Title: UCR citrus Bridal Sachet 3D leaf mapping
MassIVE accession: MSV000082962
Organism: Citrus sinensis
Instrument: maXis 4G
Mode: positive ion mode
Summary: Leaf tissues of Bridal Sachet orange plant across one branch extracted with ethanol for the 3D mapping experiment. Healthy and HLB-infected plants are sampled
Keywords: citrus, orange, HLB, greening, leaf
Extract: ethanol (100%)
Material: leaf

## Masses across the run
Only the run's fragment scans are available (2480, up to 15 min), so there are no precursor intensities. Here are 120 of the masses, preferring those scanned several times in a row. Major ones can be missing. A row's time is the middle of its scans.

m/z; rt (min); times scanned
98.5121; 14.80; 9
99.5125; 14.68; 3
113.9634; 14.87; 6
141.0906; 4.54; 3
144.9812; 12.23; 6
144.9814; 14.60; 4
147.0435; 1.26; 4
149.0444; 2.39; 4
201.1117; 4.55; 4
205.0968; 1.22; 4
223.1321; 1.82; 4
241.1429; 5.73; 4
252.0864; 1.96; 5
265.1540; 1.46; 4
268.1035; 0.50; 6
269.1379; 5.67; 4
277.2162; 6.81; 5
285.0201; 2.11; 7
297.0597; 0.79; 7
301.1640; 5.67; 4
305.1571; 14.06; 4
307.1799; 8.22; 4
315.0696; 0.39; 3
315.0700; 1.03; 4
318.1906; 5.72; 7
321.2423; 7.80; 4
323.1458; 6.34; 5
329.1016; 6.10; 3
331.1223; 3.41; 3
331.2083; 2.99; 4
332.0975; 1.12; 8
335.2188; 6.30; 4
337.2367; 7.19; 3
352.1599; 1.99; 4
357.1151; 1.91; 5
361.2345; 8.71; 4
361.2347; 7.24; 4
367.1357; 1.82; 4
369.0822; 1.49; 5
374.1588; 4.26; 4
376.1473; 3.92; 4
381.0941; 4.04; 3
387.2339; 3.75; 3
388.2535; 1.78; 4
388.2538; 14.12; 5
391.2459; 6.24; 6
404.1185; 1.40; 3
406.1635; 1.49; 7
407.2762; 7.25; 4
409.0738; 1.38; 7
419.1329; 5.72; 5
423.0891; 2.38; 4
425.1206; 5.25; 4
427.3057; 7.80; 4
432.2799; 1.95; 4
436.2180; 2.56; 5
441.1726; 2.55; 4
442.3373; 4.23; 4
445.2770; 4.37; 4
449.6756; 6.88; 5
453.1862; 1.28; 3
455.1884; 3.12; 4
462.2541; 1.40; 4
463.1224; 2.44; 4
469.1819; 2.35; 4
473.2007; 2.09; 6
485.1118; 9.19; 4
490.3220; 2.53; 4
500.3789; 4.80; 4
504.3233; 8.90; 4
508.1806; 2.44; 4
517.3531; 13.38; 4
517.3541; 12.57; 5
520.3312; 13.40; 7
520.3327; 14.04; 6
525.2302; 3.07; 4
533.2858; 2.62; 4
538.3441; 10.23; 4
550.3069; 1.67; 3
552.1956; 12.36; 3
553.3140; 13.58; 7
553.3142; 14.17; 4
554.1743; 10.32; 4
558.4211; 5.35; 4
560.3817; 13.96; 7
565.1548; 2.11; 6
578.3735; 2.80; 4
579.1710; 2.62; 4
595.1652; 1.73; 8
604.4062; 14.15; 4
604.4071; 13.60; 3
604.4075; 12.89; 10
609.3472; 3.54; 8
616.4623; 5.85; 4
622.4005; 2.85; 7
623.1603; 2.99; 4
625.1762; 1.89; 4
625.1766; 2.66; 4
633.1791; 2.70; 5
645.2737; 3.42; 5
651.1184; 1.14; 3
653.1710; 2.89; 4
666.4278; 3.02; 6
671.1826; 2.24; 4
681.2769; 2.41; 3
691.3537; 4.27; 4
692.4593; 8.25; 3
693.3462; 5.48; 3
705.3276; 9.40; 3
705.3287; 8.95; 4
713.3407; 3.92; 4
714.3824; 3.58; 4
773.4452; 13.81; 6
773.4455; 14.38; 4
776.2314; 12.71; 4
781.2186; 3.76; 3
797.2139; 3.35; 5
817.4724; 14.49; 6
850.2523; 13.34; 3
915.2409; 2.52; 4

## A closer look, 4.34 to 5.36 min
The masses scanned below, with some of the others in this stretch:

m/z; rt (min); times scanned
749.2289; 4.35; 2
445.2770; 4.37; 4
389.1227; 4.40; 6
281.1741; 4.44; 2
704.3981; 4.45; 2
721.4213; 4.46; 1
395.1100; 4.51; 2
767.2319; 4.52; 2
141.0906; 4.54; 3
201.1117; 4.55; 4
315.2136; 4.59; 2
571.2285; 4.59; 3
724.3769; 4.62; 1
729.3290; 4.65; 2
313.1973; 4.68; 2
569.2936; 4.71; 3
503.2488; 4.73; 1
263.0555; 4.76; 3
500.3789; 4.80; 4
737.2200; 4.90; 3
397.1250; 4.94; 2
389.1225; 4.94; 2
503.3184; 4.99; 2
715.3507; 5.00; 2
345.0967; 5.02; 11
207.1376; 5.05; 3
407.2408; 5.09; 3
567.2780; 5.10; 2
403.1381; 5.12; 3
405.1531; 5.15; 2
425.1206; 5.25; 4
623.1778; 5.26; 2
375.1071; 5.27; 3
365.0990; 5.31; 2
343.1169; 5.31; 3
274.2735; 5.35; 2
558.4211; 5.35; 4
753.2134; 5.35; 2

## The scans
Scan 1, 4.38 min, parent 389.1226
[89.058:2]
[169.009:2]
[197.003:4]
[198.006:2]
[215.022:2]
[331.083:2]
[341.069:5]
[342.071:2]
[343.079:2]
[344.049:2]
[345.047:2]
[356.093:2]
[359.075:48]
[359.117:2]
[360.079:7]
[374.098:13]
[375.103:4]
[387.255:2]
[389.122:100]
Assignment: C20H20O8, [M+H]+: 5-Demethylnobiletin or an isomer (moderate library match). c1(OC)cc(-c2cc(=O)c3c(O)c(OC)c(OC)c(OC)c3o2)ccc1OC.
Assigned peaks: m/z 389.122 precursor | m/z 359.075 C18H15O8+ (loss of C2H6) | m/z 343.079 C18H15O7+ (loss of C2H6O) | m/z 331.083 C17H15O7+ (loss of C3H6O)

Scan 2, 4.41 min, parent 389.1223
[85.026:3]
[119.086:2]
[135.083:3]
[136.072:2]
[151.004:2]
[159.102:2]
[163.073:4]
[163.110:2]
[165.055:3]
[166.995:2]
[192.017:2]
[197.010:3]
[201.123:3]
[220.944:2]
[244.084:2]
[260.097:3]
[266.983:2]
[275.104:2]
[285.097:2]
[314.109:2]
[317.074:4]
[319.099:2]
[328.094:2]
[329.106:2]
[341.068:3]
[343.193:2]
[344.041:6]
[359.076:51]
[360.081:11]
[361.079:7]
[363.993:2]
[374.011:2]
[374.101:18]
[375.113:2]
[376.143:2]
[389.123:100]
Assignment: Ion C20H21O8+, likely [M+H]+ of C20H20O8; structure open. Estimated probability 0.92.
Assigned peaks: m/z 389.123 precursor | m/z 359.076 C18H15O8+ (loss of C2H6) | m/z 165.055 C9H9O3+ | m/z 163.110 C11H15O+ | m/z 163.073 C10H11O2+ | m/z 159.102 C8H15O3+

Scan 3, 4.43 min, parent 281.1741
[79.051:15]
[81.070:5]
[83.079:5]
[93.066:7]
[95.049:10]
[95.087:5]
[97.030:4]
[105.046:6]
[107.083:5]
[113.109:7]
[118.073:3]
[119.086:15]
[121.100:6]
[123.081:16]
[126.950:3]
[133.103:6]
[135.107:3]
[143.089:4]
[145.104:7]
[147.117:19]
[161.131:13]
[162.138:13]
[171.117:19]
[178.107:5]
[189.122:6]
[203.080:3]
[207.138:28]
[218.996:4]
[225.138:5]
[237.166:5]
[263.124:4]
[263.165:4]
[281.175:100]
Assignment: Ion formula C16H25O4+; adduct and structure open. Estimated probability 0.99.
Assigned peaks: m/z 281.175 precursor | m/z 263.165 C16H23O3+ (loss of H2O) | m/z 207.138 C13H19O2+ (loss of C3H6O2) | m/z 171.117 C13H15+ | m/z 161.131 C12H17+ | m/z 147.117 C11H15+ | m/z 123.081 C8H11O+ | m/z 121.100 C9H13+ | m/z 119.086 C9H11+ | m/z 95.087 C7H11+ | m/z 95.049 C6H7O+ | m/z 81.070 C6H9+

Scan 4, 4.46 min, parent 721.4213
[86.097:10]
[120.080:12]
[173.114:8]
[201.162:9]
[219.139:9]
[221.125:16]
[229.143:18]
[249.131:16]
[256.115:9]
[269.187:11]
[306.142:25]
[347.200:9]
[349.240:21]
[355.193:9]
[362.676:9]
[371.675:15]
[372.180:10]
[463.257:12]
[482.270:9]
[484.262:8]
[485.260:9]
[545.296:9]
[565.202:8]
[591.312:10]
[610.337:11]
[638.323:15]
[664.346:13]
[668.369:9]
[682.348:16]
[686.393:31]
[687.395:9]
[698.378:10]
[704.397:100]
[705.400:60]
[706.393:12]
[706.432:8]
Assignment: Ion C34H57N8O9+, likely [M+NH4]+ of C34H53N7O9; structure open. This ion alone may not settle the call. Estimated probability 0.71.
Assigned peaks: m/z 704.397 C34H54N7O9+ (loss of NH3) | m/z 668.369 C34H50N7O7+ (loss of 2 H2O + NH3) | m/z 349.240 C22H29N4+ | m/z 219.139 C14H19O2+ | m/z 201.162 C15H21+ | m/z 120.080 C8H10N+ | m/z 86.097 C5H12N+

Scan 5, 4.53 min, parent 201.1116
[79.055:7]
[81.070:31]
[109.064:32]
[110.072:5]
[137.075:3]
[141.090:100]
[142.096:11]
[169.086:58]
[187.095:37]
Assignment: Ion C10H17O4+, likely [M+H]+ of C10H16O4; structure open. Estimated probability 0.99.
Possible structures for C10H16O4 [M+H]+ (probability): dimethyl cyclohexanedicarboxylate, COC(=O)C1CCC(C(=O)OC)CC1 (0.21) | dimethyl cyclohexane-1,1-dicarboxylate, COC(=O)C1(C(=O)OC)CCCCC1 (0.08) | dimethyl (1R,2R)-cyclohexane-1,2-dicarboxylate, COC(=O)C1CCCCC1C(=O)OC (0.04) | dimethyl 3-methylcyclopentane-1,1-dicarboxylate, COC(=O)C1(C(=O)OC)CCC(C)C1 (0.04) | none of these (0.63)
Assigned peaks: m/z 187.095 C9H15O4+ (loss of CH2) | m/z 169.086 C9H13O3+ (loss of CH4O) | m/z 141.090 C8H13O2+ (loss of C2H4O2) | m/z 109.064 C7H9O+ (loss of C3H8O3) | m/z 81.070 C6H9+ | m/z 79.055 C6H7+

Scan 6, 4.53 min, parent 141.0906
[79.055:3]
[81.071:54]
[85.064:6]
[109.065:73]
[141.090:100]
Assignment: Ion formula C8H13O2+; adduct and structure open. Estimated probability 1.00.
Assigned peaks: m/z 141.090 precursor | m/z 109.065 C7H9O+ (loss of CH4O) | m/z 85.064 C5H9O+ (loss of C3H4O) | m/z 81.071 C6H9+ (loss of C2H4O2)

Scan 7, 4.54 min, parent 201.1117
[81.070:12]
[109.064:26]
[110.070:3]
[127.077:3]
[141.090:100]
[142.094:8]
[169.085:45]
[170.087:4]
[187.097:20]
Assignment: Ion C10H17O4+, likely [M+H]+ of C10H16O4; structure open. Estimated probability 0.99.
Possible structures for C10H16O4 [M+H]+ (probability): dimethyl cyclohexanedicarboxylate, COC(=O)C1CCC(C(=O)OC)CC1 (0.21) | dimethyl cyclohexane-1,1-dicarboxylate, COC(=O)C1(C(=O)OC)CCCCC1 (0.08) | dimethyl (1R,2R)-cyclohexane-1,2-dicarboxylate, COC(=O)C1CCCCC1C(=O)OC (0.04) | dimethyl 3-methylcyclopentane-1,1-dicarboxylate, COC(=O)C1(C(=O)OC)CCC(C)C1 (0.04) | none of these (0.63)
Assigned peaks: m/z 187.097 C9H15O4+ (loss of CH2) | m/z 169.085 C9H13O3+ (loss of CH4O) | m/z 141.090 C8H13O2+ (loss of C2H4O2) | m/z 109.064 C7H9O+ (loss of C3H8O3) | m/z 81.070 C6H9+

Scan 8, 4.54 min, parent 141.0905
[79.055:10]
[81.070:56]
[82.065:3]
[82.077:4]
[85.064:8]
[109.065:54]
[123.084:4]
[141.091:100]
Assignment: Ion formula C8H13O2+; adduct and structure open. Estimated probability 1.00.
Assigned peaks: m/z 141.091 precursor | m/z 109.065 C7H9O+ (loss of CH4O) | m/z 85.064 C5H9O+ (loss of C3H4O) | m/z 81.070 C6H9+ (loss of C2H4O2) | m/z 79.055 C6H7+ (loss of C2H6O2)

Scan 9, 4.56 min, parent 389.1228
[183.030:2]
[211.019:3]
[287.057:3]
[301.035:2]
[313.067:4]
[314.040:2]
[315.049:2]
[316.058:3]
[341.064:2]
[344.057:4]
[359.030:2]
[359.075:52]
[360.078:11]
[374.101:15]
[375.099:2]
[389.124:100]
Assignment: Ion C20H21O8+, likely [M+H]+ of C20H20O8; structure open. Estimated probability 0.97. Likely class: Flavonoids.
Assigned peaks: m/z 389.124 precursor | m/z 359.075 C18H15O8+ (loss of C2H6) | m/z 313.067 C17H13O6+ (loss of C3H8O2) | m/z 287.057 C15H11O6+

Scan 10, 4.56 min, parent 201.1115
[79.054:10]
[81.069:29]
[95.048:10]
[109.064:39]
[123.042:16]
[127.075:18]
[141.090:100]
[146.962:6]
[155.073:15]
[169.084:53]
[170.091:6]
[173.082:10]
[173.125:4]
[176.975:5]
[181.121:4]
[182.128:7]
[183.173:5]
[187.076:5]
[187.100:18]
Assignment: Ion C10H17O4+, likely [M+H]+ of C10H16O4; structure open. Estimated probability 0.94.
Possible structures for C10H16O4 [M+H]+ (probability): dimethyl cyclohexanedicarboxylate, COC(=O)C1CCC(C(=O)OC)CC1 (0.21) | dimethyl cyclohexane-1,1-dicarboxylate, COC(=O)C1(C(=O)OC)CCCCC1 (0.08) | dimethyl (1R,2R)-cyclohexane-1,2-dicarboxylate, COC(=O)C1CCCCC1C(=O)OC (0.04) | dimethyl 3-methylcyclopentane-1,1-dicarboxylate, COC(=O)C1(C(=O)OC)CCC(C)C1 (0.04) | none of these (0.63)
Assigned peaks: m/z 173.082 C8H13O4+ (loss of C2H4) | m/z 169.084 C9H13O3+ (loss of CH4O) | m/z 141.090 C8H13O2+ (loss of C2H4O2) | m/z 127.075 C7H11O2+ (loss of C3H6O2) | m/z 123.042 C7H7O2+ | m/z 109.064 C7H9O+ (loss of C3H8O3) | m/z 95.048 C6H7O+ | m/z 81.069 C6H9+ | m/z 79.054 C6H7+

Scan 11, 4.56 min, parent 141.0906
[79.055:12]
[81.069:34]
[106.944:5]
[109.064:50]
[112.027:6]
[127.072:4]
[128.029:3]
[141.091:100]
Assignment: Ion formula C8H13O2+; adduct and structure open. Estimated probability 1.00.
Assigned peaks: m/z 141.091 precursor | m/z 109.064 C7H9O+ (loss of CH4O) | m/z 81.069 C6H9+ (loss of C2H4O2) | m/z 79.055 C6H7+ (loss of C2H6O2)

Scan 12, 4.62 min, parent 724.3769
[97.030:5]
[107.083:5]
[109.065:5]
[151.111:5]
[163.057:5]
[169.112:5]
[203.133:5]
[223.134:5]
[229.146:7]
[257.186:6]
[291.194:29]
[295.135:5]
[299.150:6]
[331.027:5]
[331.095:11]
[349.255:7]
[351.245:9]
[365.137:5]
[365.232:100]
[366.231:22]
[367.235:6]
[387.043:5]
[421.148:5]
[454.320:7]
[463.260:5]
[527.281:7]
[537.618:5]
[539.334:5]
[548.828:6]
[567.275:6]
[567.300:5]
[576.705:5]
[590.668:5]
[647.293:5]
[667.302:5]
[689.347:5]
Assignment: Ion formula probably C33H58NO16+. This ion alone may not settle the call. Estimated probability 0.66.
Assigned peaks: m/z 647.293 C30H47O15+ | m/z 567.300 C26H47O13+ | m/z 527.281 C27H43O10+ | m/z 365.232 C21H33O5+ | m/z 365.137 C22H21O5+ | m/z 349.255 C18H37O6+ | m/z 331.095 C21H15O4+ | m/z 331.027 C12H11O11+ | m/z 291.194 C18H27O3+ | m/z 223.134 C13H19O3+ | m/z 151.111 C10H15O+ | m/z 109.065 C7H9O+ | m/z 97.030 C5H5O2+

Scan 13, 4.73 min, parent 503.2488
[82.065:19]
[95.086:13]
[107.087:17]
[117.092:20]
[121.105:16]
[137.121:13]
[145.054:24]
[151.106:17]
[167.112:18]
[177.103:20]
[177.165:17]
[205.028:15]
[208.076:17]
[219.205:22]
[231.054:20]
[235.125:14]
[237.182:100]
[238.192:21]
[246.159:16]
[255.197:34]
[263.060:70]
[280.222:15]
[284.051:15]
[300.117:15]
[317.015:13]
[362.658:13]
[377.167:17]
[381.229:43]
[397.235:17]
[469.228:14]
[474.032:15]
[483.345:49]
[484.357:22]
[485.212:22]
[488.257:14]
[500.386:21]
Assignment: Low-mass fragments fit 151.106 C5H15N2O3+, 107.087 C8H11+, 95.086 C7H11+, 82.065 C5H8N+.

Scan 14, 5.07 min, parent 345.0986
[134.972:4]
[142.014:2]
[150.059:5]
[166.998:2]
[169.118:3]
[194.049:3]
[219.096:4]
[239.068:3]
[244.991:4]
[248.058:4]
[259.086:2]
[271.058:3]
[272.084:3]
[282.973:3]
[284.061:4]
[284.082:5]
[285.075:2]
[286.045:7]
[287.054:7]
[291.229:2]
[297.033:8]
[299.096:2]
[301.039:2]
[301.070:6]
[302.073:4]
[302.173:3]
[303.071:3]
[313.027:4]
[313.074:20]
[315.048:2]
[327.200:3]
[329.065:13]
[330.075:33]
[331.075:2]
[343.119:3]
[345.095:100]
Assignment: Ion C18H17O7+, likely [M+H]+ of C18H16O7; structure open. Estimated probability 0.90. Likely class: Flavonoids.
Possible structures for C18H16O7 [M+H]+ (probability): Cirsilineol, COc1cc(-c2cc(=O)c3c(O)c(OC)c(OC)cc3o2)ccc1O (0.10) | COc1cc(-c2oc3ccc(OC)c(OC)c3c(=O)c2O)ccc1O (0.04) | COc1cc(OC)c2c(=O)c(O)c(-c3ccc(OC)c(O)c3)oc2c1 (0.04) | none of these (0.82)
Assigned peaks: m/z 345.095 precursor | m/z 329.065 C17H13O7+ (loss of CH4) | m/z 315.048 C16H11O7+ (loss of C2H6) | m/z 301.070 C16H13O6+ (loss of C2H4O) | m/z 287.054 C15H11O6+ (loss of C3H6O) | m/z 285.075 C16H13O5+ (loss of C2H4O2) | m/z 271.058 C15H11O5+ (loss of C3H6O2) | m/z 239.068 C15H11O3+

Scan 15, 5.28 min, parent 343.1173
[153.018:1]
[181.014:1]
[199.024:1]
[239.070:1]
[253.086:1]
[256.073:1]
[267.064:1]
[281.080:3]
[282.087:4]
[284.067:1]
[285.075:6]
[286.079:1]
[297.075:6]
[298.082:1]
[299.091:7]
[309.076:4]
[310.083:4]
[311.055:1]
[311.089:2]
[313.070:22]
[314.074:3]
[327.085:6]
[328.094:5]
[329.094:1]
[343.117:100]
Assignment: [M+H]+ of Scutellarein tetramethyl ether (C19H18O6); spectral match. COc1ccc(-c2cc(=O)c3c(OC)c(OC)c(OC)cc3o2)cc1 A positional isomer or stereoisomer could give the same spectrum.
Assigned peaks: m/z 343.117 precursor | m/z 327.085 C18H15O6+ (loss of CH4) | m/z 313.070 C17H13O6+ (loss of C2H6) | m/z 311.089 C18H15O5+ (loss of CH4O) | m/z 309.076 C18H13O5+ | m/z 299.091 C17H15O5+ (loss of C2H4O) | m/z 297.075 C17H13O5+ (loss of C2H6O) | m/z 285.075 C16H13O5+ (loss of C3H6O) | m/z 281.080 C17H13O4+ (loss of C2H6O2) | m/z 267.064 C16H11O4+ (loss of C3H8O2) | m/z 253.086 C16H13O3+ (loss of C3H6O3) | m/z 239.070 C15H11O3+ | m/z 199.024 C8H7O6+ | m/z 181.014 C8H5O5+ | m/z 153.018 C7H5O4+

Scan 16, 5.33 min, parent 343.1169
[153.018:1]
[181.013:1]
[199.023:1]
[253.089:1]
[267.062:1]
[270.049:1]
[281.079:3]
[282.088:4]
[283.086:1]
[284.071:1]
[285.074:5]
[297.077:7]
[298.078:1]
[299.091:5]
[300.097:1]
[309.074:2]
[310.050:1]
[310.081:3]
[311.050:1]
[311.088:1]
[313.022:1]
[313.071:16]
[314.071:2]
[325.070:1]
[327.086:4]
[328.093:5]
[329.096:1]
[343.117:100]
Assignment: Level 3: C19H18O6 | [M+H]+ | Scutellarein tetramethyl ether or isomer | COc1ccc(-c2cc(=O)c3c(OC)c(OC)c(OC)cc3o2)cc1.
Assigned peaks: m/z 343.117 precursor | m/z 327.086 C18H15O6+ (loss of CH4) | m/z 313.071 C17H13O6+ (loss of C2H6) | m/z 311.088 C18H15O5+ (loss of CH4O) | m/z 309.074 C18H13O5+ | m/z 299.091 C17H15O5+ (loss of C2H4O) | m/z 297.077 C17H13O5+ (loss of C2H6O) | m/z 285.074 C16H13O5+ (loss of C3H6O) | m/z 281.079 C17H13O4+ (loss of C2H6O2) | m/z 267.062 C16H11O4+ (loss of C3H8O2) | m/z 199.023 C8H7O6+ | m/z 181.013 C8H5O5+ | m/z 153.018 C7H5O4+

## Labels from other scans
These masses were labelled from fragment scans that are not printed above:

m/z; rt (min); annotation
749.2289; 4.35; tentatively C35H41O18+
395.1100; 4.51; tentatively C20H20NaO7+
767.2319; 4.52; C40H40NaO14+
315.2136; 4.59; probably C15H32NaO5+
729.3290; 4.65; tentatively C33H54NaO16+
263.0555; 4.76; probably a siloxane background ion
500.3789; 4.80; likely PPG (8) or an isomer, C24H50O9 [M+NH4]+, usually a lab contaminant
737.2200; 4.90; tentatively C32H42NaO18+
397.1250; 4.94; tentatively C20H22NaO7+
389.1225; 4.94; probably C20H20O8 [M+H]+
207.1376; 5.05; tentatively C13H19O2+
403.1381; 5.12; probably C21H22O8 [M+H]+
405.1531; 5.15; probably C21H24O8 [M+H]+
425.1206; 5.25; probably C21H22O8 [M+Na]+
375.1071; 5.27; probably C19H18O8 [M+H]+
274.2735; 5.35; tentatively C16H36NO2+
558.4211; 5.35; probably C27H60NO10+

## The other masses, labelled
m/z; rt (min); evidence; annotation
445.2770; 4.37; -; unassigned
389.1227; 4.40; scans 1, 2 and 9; tentatively 5-Demethylnobiletin or an isomer, C20H20O8 [M+H]+
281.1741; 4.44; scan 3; C16H25O4+
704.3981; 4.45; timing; probably [M+H]+ of the molecule that gives 721.4213 (C34H53N7O9)
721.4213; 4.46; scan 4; probably C34H53N7O9 [M+NH4]+
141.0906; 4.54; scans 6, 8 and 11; C8H13O2+
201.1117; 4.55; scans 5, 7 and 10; probably C10H16O4 [M+H]+
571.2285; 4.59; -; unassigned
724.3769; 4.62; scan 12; tentatively C33H58NO16+
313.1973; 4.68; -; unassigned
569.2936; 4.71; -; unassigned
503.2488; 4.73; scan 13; unassigned
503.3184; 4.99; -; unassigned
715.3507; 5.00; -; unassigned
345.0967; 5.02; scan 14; probably C18H16O7 [M+H]+
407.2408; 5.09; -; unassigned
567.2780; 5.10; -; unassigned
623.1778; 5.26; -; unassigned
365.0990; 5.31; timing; probably [M+Na]+ of the molecule that gives 343.1169 (putatively Scutellarein tetramethyl ether)
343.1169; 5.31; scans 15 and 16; putatively Scutellarein tetramethyl ether, C19H18O6 [M+H]+
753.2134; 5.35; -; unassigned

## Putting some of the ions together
- At 4.46 min, 2 masses probably come from one molecule, C34H53N7O9: 721.4213 [M+NH4]+ and 704.3981 [M+H]+.
- At 5.31 min, 2 masses probably come from one molecule, putatively Scutellarein tetramethyl ether (C19H18O6): 343.1169 [M+H]+ and 365.0990 [M+Na]+.